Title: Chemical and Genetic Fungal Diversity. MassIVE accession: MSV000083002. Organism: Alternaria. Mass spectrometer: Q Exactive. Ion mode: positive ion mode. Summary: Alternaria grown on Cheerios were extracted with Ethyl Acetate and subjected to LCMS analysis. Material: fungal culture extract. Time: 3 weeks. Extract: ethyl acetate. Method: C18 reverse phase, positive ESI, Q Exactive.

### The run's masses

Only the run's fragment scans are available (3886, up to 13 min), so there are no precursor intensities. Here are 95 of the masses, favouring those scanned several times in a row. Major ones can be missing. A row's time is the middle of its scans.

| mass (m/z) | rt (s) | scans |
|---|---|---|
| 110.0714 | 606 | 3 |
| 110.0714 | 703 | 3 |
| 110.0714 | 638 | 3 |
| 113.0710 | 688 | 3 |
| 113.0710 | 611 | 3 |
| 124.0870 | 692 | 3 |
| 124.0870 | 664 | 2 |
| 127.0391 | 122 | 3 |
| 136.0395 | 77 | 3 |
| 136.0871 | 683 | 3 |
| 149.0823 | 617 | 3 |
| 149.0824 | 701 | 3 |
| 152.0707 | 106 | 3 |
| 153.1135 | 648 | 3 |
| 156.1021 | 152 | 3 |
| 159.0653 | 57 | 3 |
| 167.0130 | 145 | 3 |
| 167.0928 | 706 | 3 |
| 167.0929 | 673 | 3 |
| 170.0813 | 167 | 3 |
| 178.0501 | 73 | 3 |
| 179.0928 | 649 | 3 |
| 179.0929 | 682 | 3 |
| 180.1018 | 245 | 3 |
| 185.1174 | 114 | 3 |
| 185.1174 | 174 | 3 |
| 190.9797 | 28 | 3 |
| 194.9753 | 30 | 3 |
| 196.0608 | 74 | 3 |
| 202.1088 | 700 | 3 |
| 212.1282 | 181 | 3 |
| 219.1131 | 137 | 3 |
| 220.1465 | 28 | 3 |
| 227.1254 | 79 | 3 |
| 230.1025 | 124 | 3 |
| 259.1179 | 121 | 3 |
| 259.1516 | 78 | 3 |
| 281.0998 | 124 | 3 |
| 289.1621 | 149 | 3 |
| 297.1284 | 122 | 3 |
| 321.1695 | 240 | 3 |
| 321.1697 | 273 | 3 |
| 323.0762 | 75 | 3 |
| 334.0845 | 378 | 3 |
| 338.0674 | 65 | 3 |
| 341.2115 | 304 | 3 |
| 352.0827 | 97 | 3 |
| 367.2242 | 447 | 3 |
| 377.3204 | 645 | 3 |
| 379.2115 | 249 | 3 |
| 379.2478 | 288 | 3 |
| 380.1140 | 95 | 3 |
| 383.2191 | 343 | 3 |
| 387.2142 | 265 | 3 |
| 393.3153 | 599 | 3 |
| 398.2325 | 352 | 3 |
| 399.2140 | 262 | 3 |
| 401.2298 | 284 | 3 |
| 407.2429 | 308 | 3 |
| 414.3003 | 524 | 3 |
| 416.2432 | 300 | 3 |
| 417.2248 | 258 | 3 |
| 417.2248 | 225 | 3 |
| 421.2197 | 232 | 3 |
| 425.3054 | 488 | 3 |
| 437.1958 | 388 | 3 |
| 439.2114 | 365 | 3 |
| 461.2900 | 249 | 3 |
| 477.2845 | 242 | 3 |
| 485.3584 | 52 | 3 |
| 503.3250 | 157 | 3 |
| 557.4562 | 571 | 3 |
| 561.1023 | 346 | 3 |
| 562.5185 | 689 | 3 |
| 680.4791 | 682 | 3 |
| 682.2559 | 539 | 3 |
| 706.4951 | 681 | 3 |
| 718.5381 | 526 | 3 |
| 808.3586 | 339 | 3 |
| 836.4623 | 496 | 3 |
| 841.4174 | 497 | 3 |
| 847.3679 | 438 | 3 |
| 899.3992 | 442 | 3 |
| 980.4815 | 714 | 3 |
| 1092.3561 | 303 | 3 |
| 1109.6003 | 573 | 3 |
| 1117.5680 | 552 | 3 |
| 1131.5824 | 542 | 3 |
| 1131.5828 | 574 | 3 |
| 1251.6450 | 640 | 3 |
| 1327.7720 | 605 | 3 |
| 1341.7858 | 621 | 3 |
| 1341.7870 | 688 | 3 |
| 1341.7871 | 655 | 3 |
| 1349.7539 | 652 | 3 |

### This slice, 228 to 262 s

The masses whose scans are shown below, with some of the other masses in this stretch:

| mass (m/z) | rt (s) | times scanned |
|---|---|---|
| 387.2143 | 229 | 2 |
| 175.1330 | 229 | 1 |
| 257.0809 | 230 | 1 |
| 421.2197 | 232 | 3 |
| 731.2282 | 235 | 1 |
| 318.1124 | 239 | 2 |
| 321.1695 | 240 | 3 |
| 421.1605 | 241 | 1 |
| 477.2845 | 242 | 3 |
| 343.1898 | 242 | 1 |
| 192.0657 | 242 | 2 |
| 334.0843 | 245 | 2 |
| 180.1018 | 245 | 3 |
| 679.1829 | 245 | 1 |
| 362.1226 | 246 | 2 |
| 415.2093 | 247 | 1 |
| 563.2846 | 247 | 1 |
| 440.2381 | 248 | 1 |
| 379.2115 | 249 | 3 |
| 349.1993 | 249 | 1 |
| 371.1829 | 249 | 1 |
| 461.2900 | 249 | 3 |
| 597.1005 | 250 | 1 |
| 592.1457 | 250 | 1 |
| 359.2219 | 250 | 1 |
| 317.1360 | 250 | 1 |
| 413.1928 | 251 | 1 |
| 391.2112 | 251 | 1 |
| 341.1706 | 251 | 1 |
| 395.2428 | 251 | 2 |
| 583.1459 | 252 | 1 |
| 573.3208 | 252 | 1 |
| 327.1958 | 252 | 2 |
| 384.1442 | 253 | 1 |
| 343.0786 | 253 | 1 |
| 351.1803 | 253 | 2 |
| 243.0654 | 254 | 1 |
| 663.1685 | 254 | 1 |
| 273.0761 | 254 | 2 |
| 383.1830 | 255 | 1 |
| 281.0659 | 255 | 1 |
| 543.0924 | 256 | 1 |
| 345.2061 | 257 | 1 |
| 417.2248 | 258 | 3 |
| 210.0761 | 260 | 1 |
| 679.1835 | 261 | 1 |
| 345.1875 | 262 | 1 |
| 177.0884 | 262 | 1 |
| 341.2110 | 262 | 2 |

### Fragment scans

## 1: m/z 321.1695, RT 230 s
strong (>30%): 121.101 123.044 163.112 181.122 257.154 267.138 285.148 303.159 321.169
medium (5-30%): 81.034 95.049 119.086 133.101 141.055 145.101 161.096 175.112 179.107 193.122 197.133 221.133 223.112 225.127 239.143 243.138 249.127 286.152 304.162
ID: The ion is C18H25O5+. (p = 1.00).
Assigned peaks: 81.034 C5H5O+ | 95.049 C6H7O+ | 119.086 C9H11+ | 121.101 C9H13+ | 123.044 C7H7O2+ loss of C11H18O3 | 133.101 C10H13+ loss of C8H12O5 | 141.055 C7H9O3+ loss of C11H16O2 | 145.101 C11H13+ loss of C7H12O5 | 161.096 C11H13O+ loss of C7H12O4 | 163.112 C11H15O+ loss of C7H10O4 | 175.112 C12H15O+ loss of C6H10O4 | 179.107 C11H15O2+ loss of C7H10O3 | 181.122 C11H17O2+ loss of C7H8O3 | 193.122 C12H17O2+ loss of C6H8O3 | 197.133 C15H17+ loss of C3H8O5 | 221.133 C17H17+ | 223.112 C16H15O+ | 225.127 C16H17O+ | 239.143 C17H19O+ | 243.138 C16H19O2+ loss of C2H6O3 | 249.127 C18H17O+ | 257.154 C17H21O2+ loss of CH2O2 + H2O | 267.138 C18H19O2+ loss of 3 H2O | 285.148 C18H21O3+ loss of 2 H2O | 303.159 C18H23O4+ loss of H2O | 321.169 C18H25O5+ (precursor)

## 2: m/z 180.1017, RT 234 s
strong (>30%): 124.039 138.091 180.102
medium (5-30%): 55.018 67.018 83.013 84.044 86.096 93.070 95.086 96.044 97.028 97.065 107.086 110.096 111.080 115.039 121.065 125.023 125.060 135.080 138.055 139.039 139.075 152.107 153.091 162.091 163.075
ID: Best ion formula, uncertain: C10H14NO2+. (p = 0.87).
Assigned peaks: 55.018 C3H3O+ loss of C7H11NO | 67.018 C4H3O+ loss of C6H11NO | 83.013 C4H3O2+ loss of C6H11N | 84.044 C4H6NO+ loss of C6H8O | 93.070 C7H9+ loss of C3H5NO2 | 95.086 C7H11+ loss of C3H3NO2 | 96.044 C5H6NO+ loss of C5H8O | 97.028 C5H5O2+ loss of C5H9N | 97.065 C6H9O+ loss of C4H5NO | 107.086 C8H11+ loss of C2H3NO2 | 110.096 C7H12N+ loss of C3H2O2 | 111.080 C7H11O+ loss of C3H3NO | 121.065 C8H9O+ loss of C2H5NO | 124.039 C6H6NO2+ loss of C4H8 | 125.060 C7H9O2+ loss of C3H5N | 135.080 C9H11O+ loss of CH3NO | 138.055 C7H8NO2+ loss of C3H6 | 138.091 C8H12NO+ loss of C2H2O | 139.075 C8H11O2+ loss of C2H3N | 152.107 C9H14NO+ loss of CO | 153.091 C9H13O2+ loss of HCN | 162.091 C10H12NO+ loss of H2O | 163.075 C10H11O2+ loss of NH3 | 180.102 C10H14NO2+ (precursor)

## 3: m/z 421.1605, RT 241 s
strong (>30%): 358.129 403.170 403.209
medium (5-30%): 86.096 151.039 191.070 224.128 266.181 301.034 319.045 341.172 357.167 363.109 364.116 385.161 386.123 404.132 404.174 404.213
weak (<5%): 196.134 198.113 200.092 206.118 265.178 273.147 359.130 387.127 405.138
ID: Best ion formula, uncertain: C20H25N2O8+. This ion alone may not settle the call.

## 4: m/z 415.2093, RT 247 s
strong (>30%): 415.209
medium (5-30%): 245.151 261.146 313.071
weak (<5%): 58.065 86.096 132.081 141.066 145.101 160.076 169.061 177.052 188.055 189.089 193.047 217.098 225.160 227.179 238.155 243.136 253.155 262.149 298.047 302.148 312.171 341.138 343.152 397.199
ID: Ion C22H32NaO6+, likely [M+Na]+ of C22H32O6; structure open. (p = 0.93).
Assigned peaks: 177.052 C8H10NaO3+ | 193.047 C8H10NaO4+ | 243.136 C14H20NaO2+ loss of C8H12O4 | 245.151 C14H22NaO2+ loss of C8H10O4 | 261.146 C14H22NaO3+ loss of C8H10O3 | 343.152 C18H24NaO5+ loss of C4H8O | 397.199 C22H30NaO5+ loss of H2O | 415.209 C22H32NaO6+ (precursor)

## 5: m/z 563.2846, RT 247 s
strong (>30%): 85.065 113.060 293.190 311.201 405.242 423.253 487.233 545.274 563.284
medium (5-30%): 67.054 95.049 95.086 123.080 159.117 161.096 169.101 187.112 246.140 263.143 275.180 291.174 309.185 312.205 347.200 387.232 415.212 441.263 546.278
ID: Best ion formula, uncertain: C30H43O10+. (p = 0.76).
Assigned peaks: 67.054 C5H7+ | 85.065 C5H9O+ | 95.049 C6H7O+ | 95.086 C7H11+ | 113.060 C6H9O2+ | 123.080 C8H11O+ | 159.117 C12H15+ | 161.096 C11H13O+ | 169.101 C13H13+ | 187.112 C13H15O+ | 246.140 C19H18+• | 263.143 C19H19O+ | 275.180 C21H23+ | 291.174 C21H23O+ | 293.190 C21H25O+ | 309.185 C21H25O2+ | 311.201 C21H27O2+ | 387.232 C27H31O2+ | 405.242 C27H33O3+ | 415.212 C24H31O6+ loss of C6H12O4 | 423.253 C27H35O4+ loss of C3H8O6 | 441.263 C27H37O5+ loss of C3H6O5 | 487.233 C27H35O8+ loss of C3H8O2 | 545.274 C30H41O9+ loss of H2O | 563.284 C30H43O10+ (precursor)

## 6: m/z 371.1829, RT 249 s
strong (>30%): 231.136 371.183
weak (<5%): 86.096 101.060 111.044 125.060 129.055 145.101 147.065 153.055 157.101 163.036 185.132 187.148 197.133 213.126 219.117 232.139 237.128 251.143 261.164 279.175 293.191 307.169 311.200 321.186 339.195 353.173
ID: Ion C20H28NaO5+, likely [M+Na]+ of C20H28O5; structure open. (p = 0.93).
Assigned peaks: 111.044 C6H7O2+ | 125.060 C7H9O2+ | 129.055 C6H9O3+ | 145.101 C11H13+ | 147.065 C6H11O4+ | 153.055 C8H9O3+ | 185.132 C14H17+ loss of C6H11NaO5 | 187.148 C14H19+ loss of C6H9NaO5 | 213.126 C13H18NaO+ loss of C7H10O4 | 219.117 C17H15+ | 231.136 C13H20NaO2+ loss of C7H8O3 | 279.175 C20H23O+ | 371.183 C20H28NaO5+ (precursor)

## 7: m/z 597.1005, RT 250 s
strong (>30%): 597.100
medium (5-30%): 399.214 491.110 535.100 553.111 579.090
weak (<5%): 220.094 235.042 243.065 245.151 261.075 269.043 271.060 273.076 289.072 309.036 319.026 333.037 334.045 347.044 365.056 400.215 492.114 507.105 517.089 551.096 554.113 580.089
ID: Ion C30H22NaO12+, likely [M+Na]+ of C30H22O12; structure open. (p = 0.97).
Assigned peaks: 243.065 C14H11O4+ | 269.043 C13H10NaO5+ | 271.060 C15H11O5+ | 273.076 C15H13O5+ | 333.037 C17H10NaO6+ | 334.045 C17H11NaO6+• | 491.110 C28H20NaO7+ loss of C2H2O5 | 507.105 C28H20NaO8+ loss of C2H2O4 | 517.089 C29H18NaO8+ loss of CH4O4 | 535.100 C29H20NaO9+ loss of CH2O3 | 551.096 C29H20NaO10+ loss of CH2O2 | 553.111 C29H22NaO10+ loss of CO2 | 579.090 C30H20NaO11+ loss of H2O | 597.100 C30H22NaO12+ (precursor)

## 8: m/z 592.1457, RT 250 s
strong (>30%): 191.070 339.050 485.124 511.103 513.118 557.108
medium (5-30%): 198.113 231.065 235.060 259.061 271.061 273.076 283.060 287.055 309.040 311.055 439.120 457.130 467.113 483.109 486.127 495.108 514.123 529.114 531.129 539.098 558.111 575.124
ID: Comes out with scan 7, and together they fit one molecule, C30H22O12, as [M+Na]+ there and [M+NH4]+ here. So this ion is probably C30H26NO12+.
Assigned peaks: 191.070 C11H11O3+ | 198.113 C10H16NO3+ | 231.065 C13H11O4+ | 235.060 C12H11O5+ | 259.061 C14H11O5+ | 271.061 C15H11O5+ | 273.076 C15H13O5+ | 283.060 C16H11O5+ | 287.055 C15H11O6+ | 309.040 C17H9O6+ | 311.055 C17H11O6+ | 339.050 C18H11O7+ | 467.113 C28H19O7+ loss of C2H7NO5 | 483.109 C28H19O8+ loss of C2H7NO4 | 485.124 C28H21O8+ loss of C2H5NO4 | 495.108 C29H19O8+ | 511.103 C29H19O9+ | 513.118 C29H21O9+ loss of CH5NO3 | 529.114 C29H21O10+ loss of CH5NO2 | 531.129 C29H23O10+ loss of CH3NO2 | 539.098 C30H19O10+ loss of 2 H2O + NH3 | 557.108 C30H21O11+ loss of H2O + NH3

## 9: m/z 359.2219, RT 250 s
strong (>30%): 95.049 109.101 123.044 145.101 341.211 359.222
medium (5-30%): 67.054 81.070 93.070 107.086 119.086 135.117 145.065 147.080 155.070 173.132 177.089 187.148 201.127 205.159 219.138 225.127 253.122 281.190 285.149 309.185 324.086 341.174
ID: The ion is C22H31O4+. (p = 1.00). Class: Prenol lipids.
Assigned peaks: 67.054 C5H7+ | 81.070 C6H9+ | 93.070 C7H9+ | 95.049 C6H7O+ | 107.086 C8H11+ | 109.101 C8H13+ | 119.086 C9H11+ | 123.044 C7H7O2+ | 135.117 C10H15+ | 145.065 C10H9O+ | 145.101 C11H13+ | 147.080 C10H11O+ | 155.070 C8H11O3+ | 173.132 C13H17+ loss of C9H14O4 | 187.148 C14H19+ loss of C8H12O4 | 201.127 C14H17O+ loss of C8H14O3 | 205.159 C14H21O+ loss of C8H10O3 | 219.138 C14H19O2+ loss of C8H12O2 | 225.127 C16H17O+ loss of C6H14O3 | 281.190 C20H25O+ loss of C2H6O3 | 285.149 C18H21O3+ loss of C4H10O | 309.185 C21H25O2+ | 341.211 C22H29O3+ loss of H2O | 359.222 C22H31O4+ (precursor)

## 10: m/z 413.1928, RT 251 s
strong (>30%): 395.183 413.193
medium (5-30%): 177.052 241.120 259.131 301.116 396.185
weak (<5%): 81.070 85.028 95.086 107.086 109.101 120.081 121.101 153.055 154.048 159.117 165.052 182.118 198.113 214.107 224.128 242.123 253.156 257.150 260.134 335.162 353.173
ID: Ion C22H30NaO6+, likely [M+Na]+ of C22H30O6; structure open. (p = 0.94).
Assigned peaks: 153.055 C8H9O3+ | 165.052 C7H10NaO3+ | 177.052 C8H10NaO3+ | 241.120 C14H18NaO2+ loss of C8H12O4 | 259.131 C14H20NaO3+ loss of C8H10O3 | 335.162 C20H24NaO3+ loss of C2H6O3 | 353.173 C20H26NaO4+ loss of C2H4O2 | 395.183 C22H28NaO5+ loss of H2O | 413.193 C22H30NaO6+ (precursor)

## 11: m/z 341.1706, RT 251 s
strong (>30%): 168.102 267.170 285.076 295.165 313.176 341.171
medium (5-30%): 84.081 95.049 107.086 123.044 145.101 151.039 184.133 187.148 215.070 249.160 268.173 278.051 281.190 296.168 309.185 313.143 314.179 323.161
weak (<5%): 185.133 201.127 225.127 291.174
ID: The ion is C16H25N2O6+. (p = 0.99).
Assigned peaks: 84.081 C5H10N+ | 95.049 C6H7O+ | 107.086 C8H11+ | 123.044 C7H7O2+ | 145.101 C11H13+ loss of C5H12N2O6 | 151.039 C8H7O3+ loss of C8H18N2O3 | 168.102 C9H14NO2+ loss of C7H11NO4 | 184.133 C10H18NO2+ loss of C6H7NO4 | 185.133 C14H17+ loss of C2H8N2O6 | 187.148 C14H19+ loss of C2H6N2O6 | 201.127 C14H17O+ loss of C2H8N2O5 | 215.070 C13H11O3+ | 249.160 C14H21N2O2+ loss of C2H4O4 | 267.170 C14H23N2O3+ loss of C2H2O3 | 295.165 C15H23N2O4+ loss of CH2O2 | 313.176 C15H25N2O5+ loss of CO | 341.171 C16H25N2O6+ (precursor)

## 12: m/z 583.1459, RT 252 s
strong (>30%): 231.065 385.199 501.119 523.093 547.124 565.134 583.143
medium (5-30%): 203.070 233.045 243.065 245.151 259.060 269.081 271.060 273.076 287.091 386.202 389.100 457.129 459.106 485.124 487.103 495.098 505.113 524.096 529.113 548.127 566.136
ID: Ion C29H27O13+, likely [M+H]+ of C29H26O13; structure open. (p = 0.91).
Assigned peaks: 203.070 C12H11O3+ | 231.065 C13H11O4+ | 233.045 C12H9O5+ | 243.065 C14H11O4+ | 259.060 C14H11O5+ | 269.081 C16H13O4+ | 271.060 C15H11O5+ | 273.076 C15H13O5+ | 287.091 C16H15O5+ | 457.129 C27H21O7+ loss of C2H6O6 | 459.106 C26H19O8+ loss of C3H8O5 | 485.124 C28H21O8+ | 487.103 C27H19O9+ | 501.119 C28H21O9+ | 505.113 C27H21O10+ loss of C2H6O3 | 524.096 C26H20O12+• | 529.113 C29H21O10+ loss of 3 H2O | 547.124 C29H23O11+ loss of 2 H2O | 565.134 C29H25O12+ loss of H2O | 583.143 C29H27O13+ (precursor)

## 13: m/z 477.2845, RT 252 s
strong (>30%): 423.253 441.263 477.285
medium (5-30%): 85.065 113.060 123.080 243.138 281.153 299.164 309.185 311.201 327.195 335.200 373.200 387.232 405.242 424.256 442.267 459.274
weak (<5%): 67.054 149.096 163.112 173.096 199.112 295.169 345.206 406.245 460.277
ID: The ion is C27H41O7+. (p = 1.00).
Assigned peaks: 67.054 C5H7+ | 85.065 C5H9O+ | 113.060 C6H9O2+ | 123.080 C8H11O+ | 149.096 C10H13O+ | 163.112 C11H15O+ | 173.096 C12H13O+ | 199.112 C14H15O+ | 243.138 C16H19O2+ | 299.164 C19H23O3+ loss of C8H18O4 | 311.201 C21H27O2+ loss of C6H14O5 | 327.195 C21H27O3+ loss of C6H14O4 | 345.206 C21H29O4+ loss of C6H12O3 | 373.200 C22H29O5+ loss of C5H12O2 | 387.232 C27H31O2+ | 405.242 C27H33O3+ | 423.253 C27H35O4+ loss of 3 H2O | 441.263 C27H37O5+ loss of 2 H2O | 459.274 C27H39O6+ loss of H2O | 477.285 C27H41O7+ (precursor)

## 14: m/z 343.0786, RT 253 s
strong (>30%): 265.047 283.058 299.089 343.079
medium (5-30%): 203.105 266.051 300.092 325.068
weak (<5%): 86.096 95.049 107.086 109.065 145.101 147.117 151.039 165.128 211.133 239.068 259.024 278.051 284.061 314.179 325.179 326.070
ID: Ion C16H16NaO7+, likely [M+Na]+ of C16H16O7; structure open. (p = 0.95).
Assigned peaks: 239.068 C13H12NaO3+ loss of C3H4O4 | 265.047 C14H10NaO4+ loss of C2H6O3 | 283.058 C14H12NaO5+ loss of C2H4O2 | 299.089 C15H16NaO5+ loss of CO2 | 325.068 C16H14NaO6+ loss of H2O | 343.079 C16H16NaO7+ (precursor)

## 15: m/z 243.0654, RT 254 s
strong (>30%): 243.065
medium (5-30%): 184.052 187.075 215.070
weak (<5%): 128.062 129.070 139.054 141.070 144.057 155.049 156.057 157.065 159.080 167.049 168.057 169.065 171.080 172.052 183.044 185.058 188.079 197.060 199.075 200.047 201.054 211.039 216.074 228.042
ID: The ion is C14H11O4+. (p = 1.00).
Assigned peaks: 139.054 C11H7+ loss of C3H4O4 | 155.049 C11H7O+ loss of C3H4O3 | 157.065 C11H9O+ loss of C3H2O3 | 159.080 C11H11O+ loss of C3O3 | 167.049 C12H7O+ loss of C2H4O3 | 169.065 C12H9O+ loss of C2H2O3 | 171.080 C12H11O+ loss of C2O3 | 183.044 C12H7O2+ loss of C2H4O2 | 184.052 C12H8O2+• | 187.075 C12H11O2+ loss of C2O2 | 197.060 C13H9O2+ loss of CH2O2 | 200.047 C12H8O3+• | 215.070 C13H11O3+ loss of CO | 243.065 C14H11O4+ (precursor)

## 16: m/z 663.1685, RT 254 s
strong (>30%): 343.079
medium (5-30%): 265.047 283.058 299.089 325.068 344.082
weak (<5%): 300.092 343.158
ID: Appears at about the same time as scan 14, and together they fit one molecule, C16H16O7, as [M+Na]+ there and [2M+Na]+ here. That would make the ion C32H32NaO14+.
Assigned peaks: 265.047 C14H10NaO4+ | 283.058 C14H12NaO5+ | 299.089 C15H16NaO5+ | 325.068 C16H14NaO6+ | 343.079 C16H16NaO7+

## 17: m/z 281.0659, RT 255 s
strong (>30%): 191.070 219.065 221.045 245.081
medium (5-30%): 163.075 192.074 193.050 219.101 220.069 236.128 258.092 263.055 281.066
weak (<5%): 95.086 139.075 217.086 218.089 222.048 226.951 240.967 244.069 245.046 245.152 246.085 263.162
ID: Ion C13H13O7+, likely [M+H]+ of C13H12O7; structure open. (p = 0.95).
Assigned peaks: 163.075 C10H11O2+ loss of C3H2O5 | 191.070 C11H11O3+ loss of C2H2O4 | 193.050 C10H9O4+ loss of C3H4O3 | 219.065 C12H11O4+ loss of CH2O3 | 221.045 C11H9O5+ loss of C2H4O2 | 263.055 C13H11O6+ loss of H2O | 281.066 C13H13O7+ (precursor)

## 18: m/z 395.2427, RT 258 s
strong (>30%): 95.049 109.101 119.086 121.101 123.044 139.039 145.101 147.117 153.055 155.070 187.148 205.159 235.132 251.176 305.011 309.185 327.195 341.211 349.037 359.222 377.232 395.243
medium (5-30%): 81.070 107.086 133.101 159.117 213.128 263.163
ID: The ion is C22H35O6+. (p = 1.00). Class: Prenol lipids.
Assigned peaks: 81.070 C6H9+ | 95.049 C6H7O+ | 107.086 C8H11+ | 109.101 C8H13+ | 119.086 C9H11+ | 121.101 C9H13+ | 123.044 C7H7O2+ | 133.101 C10H13+ | 139.039 C7H7O3+ | 145.101 C11H13+ | 147.117 C11H15+ | 153.055 C8H9O3+ | 155.070 C8H11O3+ | 159.117 C12H15+ | 187.148 C14H19+ | 205.159 C14H21O+ loss of C8H14O5 | 213.128 C15H17O+ | 235.132 C14H19O3+ loss of C8H16O3 | 309.185 C21H25O2+ | 327.195 C21H27O3+ | 341.211 C22H29O3+ loss of 3 H2O | 359.222 C22H31O4+ loss of 2 H2O | 377.232 C22H33O5+ loss of H2O | 395.243 C22H35O6+ (precursor)

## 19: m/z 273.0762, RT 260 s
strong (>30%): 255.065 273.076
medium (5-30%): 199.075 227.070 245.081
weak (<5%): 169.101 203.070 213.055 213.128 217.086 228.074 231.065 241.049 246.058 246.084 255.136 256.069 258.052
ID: The ion is C15H13O5+. (p = 1.00).
Assigned peaks: 199.075 C13H11O2+ loss of C2H2O3 | 203.070 C12H11O3+ loss of C3H2O2 | 217.086 C13H13O3+ loss of C2O2 | 227.070 C14H11O3+ loss of CH2O2 | 231.065 C13H11O4+ loss of C2H2O | 245.081 C14H13O4+ loss of CO | 255.065 C15H11O4+ loss of H2O | 273.076 C15H13O5+ (precursor)

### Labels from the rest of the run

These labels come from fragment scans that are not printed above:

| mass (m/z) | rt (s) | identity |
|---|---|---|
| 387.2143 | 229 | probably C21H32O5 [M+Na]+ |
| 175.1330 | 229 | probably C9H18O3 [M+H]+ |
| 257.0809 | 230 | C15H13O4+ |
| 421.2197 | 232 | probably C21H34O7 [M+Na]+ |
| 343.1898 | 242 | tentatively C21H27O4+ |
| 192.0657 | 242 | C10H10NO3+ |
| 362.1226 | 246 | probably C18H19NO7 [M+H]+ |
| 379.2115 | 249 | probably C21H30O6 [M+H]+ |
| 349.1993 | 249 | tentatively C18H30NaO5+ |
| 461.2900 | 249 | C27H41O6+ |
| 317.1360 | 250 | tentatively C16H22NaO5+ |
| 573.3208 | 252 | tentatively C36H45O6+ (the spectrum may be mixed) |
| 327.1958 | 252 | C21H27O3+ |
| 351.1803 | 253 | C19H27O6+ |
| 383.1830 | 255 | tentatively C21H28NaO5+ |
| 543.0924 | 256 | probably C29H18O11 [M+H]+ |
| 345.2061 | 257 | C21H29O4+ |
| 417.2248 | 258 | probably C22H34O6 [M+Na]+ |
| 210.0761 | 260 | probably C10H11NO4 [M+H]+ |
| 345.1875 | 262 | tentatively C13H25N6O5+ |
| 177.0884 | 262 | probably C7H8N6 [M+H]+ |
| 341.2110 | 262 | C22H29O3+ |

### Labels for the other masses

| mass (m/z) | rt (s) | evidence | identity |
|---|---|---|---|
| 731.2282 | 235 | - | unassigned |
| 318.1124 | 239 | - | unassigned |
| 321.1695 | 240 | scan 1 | C18H25O5+ |
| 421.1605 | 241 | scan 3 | tentatively C20H25N2O8+ |
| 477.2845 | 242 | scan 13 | C27H41O7+ |
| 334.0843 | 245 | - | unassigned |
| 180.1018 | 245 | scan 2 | tentatively C10H14NO2+ |
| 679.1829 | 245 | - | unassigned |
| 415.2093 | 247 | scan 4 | probably C22H32O6 [M+Na]+ |
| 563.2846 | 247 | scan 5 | tentatively C30H43O10+ |
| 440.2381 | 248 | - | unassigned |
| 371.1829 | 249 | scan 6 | probably C20H28O5 [M+Na]+ |
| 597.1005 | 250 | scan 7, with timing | probably [M+Na]+ of the molecule that gives 592.1457 (C30H22O12) |
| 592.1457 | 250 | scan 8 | probably C30H22O12 [M+NH4]+ |
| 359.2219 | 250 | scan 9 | C22H31O4+ |
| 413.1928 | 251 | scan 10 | probably C22H30O6 [M+Na]+ |
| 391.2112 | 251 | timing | probably [M+H]+ of the molecule that gives 413.1928 (C22H30O6) |
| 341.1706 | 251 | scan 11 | C16H25N2O6+ |
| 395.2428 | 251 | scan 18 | C22H35O6+ |
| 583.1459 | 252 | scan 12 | probably C29H26O13 [M+H]+ |
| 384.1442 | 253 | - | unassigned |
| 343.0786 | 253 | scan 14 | probably C16H16O7 [M+Na]+ |
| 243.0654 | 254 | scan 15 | C14H11O4+ |
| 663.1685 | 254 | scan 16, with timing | probably [2M+Na]+ of the molecule that gives 343.0786 (C16H16O7) |
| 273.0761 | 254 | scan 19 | C15H13O5+ |
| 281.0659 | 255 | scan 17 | probably C13H12O7 [M+H]+ |
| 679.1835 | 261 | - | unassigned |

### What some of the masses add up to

- At 250 s, 2 masses probably come from one molecule, C30H22O12: 592.1457 [M+NH4]+ and 597.1005 [M+Na]+.
- At 251 s, 2 masses probably come from one molecule, C22H30O6: 413.1928 [M+Na]+ and 391.2112 [M+H]+.
- At 253 s, 2 masses probably come from one molecule, C16H16O7: 343.0786 [M+Na]+ and 663.1685 [2M+Na]+.